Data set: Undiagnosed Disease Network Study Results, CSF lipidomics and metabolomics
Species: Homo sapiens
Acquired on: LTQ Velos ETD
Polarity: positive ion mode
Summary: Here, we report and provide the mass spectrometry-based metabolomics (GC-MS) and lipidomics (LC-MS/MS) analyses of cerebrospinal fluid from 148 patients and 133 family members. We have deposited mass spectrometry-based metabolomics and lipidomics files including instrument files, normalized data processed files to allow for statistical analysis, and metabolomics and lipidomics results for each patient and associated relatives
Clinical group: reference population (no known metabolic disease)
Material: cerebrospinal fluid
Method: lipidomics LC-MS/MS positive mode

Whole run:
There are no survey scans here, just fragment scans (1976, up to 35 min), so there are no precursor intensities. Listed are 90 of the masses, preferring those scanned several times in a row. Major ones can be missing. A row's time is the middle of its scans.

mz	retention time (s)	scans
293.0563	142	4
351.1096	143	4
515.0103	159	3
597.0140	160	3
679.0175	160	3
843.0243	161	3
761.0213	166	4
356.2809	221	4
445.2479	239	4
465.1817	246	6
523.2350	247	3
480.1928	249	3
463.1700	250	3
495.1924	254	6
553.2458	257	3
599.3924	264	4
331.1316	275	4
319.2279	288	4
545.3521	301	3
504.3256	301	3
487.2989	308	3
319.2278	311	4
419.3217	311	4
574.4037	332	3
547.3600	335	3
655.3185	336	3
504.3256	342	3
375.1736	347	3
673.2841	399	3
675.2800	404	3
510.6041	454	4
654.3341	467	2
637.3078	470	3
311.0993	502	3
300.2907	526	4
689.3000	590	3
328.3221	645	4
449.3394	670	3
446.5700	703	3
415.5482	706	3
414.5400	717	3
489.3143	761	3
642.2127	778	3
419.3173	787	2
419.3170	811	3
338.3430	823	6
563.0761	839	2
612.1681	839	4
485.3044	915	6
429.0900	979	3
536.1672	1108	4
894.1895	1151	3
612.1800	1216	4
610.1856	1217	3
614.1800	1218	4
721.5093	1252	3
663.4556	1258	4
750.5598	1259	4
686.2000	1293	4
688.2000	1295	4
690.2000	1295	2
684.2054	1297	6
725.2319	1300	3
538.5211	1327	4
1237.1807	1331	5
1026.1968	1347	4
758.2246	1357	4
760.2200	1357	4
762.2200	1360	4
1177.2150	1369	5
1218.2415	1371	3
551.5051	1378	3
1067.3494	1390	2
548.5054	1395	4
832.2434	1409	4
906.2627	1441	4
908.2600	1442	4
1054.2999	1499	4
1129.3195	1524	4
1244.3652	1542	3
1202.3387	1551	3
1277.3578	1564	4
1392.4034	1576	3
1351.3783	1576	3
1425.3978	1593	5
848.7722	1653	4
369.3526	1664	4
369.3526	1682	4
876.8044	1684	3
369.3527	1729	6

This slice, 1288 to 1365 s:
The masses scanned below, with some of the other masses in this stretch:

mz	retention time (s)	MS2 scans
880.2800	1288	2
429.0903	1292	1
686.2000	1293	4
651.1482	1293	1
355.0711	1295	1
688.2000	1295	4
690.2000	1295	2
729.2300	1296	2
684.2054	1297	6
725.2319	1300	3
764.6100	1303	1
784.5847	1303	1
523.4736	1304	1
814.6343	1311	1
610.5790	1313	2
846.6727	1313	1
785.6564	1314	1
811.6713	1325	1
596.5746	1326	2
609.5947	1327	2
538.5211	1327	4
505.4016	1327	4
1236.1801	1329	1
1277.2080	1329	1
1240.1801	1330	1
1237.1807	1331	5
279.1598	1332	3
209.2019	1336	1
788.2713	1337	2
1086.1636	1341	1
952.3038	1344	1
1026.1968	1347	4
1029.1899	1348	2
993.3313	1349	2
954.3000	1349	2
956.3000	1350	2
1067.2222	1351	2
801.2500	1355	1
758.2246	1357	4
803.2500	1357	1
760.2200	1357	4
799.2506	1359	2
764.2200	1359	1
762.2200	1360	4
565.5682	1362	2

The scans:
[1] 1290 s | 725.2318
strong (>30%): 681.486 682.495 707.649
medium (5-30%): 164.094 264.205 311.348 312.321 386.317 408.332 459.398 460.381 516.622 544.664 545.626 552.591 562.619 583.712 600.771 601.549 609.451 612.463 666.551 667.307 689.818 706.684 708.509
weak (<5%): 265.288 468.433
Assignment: Ion formula probably C33H41O18+. Some main peaks are unassigned, so the spectrum may be mixed.

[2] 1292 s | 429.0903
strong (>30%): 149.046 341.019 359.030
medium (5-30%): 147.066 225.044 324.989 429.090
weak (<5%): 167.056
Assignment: Reads as siloxane background ion. (p = 0.95)

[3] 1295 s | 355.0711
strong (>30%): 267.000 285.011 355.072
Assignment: Reads as siloxane background ion. (p = 0.95)

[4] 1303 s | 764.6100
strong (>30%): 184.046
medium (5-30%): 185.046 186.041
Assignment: Ion formula probably C42H85NO8P+. What was isolated is the M+2 isotope of that ion.

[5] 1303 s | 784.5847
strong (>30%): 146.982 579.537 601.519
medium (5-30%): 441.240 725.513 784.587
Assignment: Ion formula probably C42H84NNaO8P+. (p = 0.63).
Annotated peaks: 146.982: C2H5NaO4P+ | 441.240: C21H39NaO6P+ | 725.513: C39H75NaO8P+ (loss of C3H9N) | 784.587: precursor

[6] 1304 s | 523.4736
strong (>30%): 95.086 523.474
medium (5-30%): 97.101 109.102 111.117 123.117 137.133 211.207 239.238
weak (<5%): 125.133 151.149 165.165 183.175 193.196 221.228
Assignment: Ion formula probably C33H63O4+.
Annotated peaks: 95.086: C7H11+ | 97.101: C7H13+ | 109.102: C8H13+ | 111.117: C8H15+ | 123.117: C9H15+ | 125.133: C9H17+ | 137.133: C10H17+ | 151.149: C11H19+ | 165.165: C12H21+ | 183.175: C12H23O+ | 193.196: C14H25+ | 211.207: C14H27O+ | 239.238: C16H31O+ | 523.474: precursor

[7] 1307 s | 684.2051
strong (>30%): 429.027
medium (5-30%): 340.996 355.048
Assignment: Reads as siloxane background ion. This scan alone may not settle the call. (p = 0.93)

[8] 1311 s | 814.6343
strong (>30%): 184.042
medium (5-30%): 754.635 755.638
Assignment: Ion formula probably C46H89NO8P+. Some main peaks are unassigned, so the spectrum may be mixed.

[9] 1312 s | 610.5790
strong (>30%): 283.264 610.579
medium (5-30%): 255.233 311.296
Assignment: Ion formula probably C38H76NO4+. (p = 0.82).
Annotated peaks: 255.233: C16H31O2+ | 283.264: C18H35O2+ | 311.296: C20H39O2+ | 610.579: precursor
Ranked candidates for C38H76NO4 [M]+: bis(2-hexadecanoyloxyethyl)-dimethylazanium, CCCCCCCCCCCCCCCC(=O)OCC[N+](C)(C)CCOC(=O)CCCCCCCCCCCCCCC 36% | other 64%

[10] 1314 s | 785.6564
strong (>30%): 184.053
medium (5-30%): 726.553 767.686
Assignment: Likely the lipid SM 40:2;O2 (C45H89N2O6P, [M+H]+). (p = 0.90)

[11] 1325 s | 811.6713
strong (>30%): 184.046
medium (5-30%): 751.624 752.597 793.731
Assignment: Ion formula probably C47H92N2O6P+. This scan alone may not settle the call. Some main peaks are unassigned, so the spectrum may be mixed.

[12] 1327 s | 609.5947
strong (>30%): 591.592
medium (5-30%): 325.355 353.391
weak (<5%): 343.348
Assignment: The ion is C38H77N2O3+. This scan alone may not settle the call.

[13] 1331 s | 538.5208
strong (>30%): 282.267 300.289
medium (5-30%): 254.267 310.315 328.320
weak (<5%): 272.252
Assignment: The ion is C34H68NO3+. This scan alone may not settle the call. Some main peaks are unassigned, so the spectrum may be mixed.

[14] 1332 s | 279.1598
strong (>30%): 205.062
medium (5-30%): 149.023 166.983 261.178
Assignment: Ion C16H23O4+, likely [M+H]+ of C16H22O4; structure open. Some main peaks are unassigned, so the spectrum may be mixed.

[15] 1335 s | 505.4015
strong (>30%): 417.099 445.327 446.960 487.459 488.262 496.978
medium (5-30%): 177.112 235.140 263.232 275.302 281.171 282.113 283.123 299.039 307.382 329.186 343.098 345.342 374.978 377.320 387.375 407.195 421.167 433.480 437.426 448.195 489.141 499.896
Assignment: Ion formula probably C30H53N2O4+. This scan alone may not settle the call.

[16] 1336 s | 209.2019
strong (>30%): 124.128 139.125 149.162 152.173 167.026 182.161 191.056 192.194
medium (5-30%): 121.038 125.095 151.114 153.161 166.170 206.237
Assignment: The ion is C13H25N2+. This scan alone may not settle the call.

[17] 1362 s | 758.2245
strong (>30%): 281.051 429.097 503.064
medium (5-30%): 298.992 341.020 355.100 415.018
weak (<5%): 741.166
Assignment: Reads as siloxane background ion. This scan alone may not settle the call. (p = 0.93)

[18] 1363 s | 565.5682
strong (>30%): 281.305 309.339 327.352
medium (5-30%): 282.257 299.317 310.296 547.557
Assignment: The ion is C36H73N2O2+. This scan alone may not settle the call.

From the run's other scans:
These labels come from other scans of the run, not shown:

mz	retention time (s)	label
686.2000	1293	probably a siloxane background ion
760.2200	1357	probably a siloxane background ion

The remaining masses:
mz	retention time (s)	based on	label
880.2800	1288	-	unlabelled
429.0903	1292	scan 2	probably a siloxane background ion
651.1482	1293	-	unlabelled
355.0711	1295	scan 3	probably a siloxane background ion
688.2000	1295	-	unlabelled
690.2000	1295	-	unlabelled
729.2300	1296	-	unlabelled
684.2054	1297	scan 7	probably a siloxane background ion
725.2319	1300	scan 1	tentatively C33H41O18+ (the spectrum may be mixed)
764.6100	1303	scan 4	perhaps an isotope peak of C42H85NO8P+
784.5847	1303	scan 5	tentatively C42H84NNaO8P+
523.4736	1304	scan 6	tentatively C33H63O4+
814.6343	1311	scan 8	tentatively C46H89NO8P+ (the spectrum may be mixed)
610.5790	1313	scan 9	tentatively C38H76NO4+
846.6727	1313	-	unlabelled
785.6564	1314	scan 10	likely SM 40:2;O2, C45H89N2O6P [M+H]+
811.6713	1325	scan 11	tentatively C47H92N2O6P+ (the spectrum may be mixed)
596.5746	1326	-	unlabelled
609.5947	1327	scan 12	probably C38H77N2O3+
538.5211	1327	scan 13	probably C34H68NO3+ (the spectrum may be mixed)
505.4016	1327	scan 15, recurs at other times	tentatively C30H53N2O4+ (perhaps background, or a peak's tail)
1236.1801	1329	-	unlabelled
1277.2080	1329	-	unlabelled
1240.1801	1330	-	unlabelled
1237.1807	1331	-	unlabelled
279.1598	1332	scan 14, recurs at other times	probably C16H22O4 [M+H]+ (the spectrum may be mixed) (perhaps background, or a peak's tail)
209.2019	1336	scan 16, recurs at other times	probably C13H25N2+ (perhaps background, or a peak's tail)
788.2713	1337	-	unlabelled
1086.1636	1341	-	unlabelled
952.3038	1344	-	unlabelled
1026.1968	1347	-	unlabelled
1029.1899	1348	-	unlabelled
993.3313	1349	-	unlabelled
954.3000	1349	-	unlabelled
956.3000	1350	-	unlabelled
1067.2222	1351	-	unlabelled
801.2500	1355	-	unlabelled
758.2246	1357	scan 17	probably a siloxane background ion
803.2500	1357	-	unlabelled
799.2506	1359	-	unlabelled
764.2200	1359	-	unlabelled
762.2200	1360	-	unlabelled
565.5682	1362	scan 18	probably C36H73N2O2+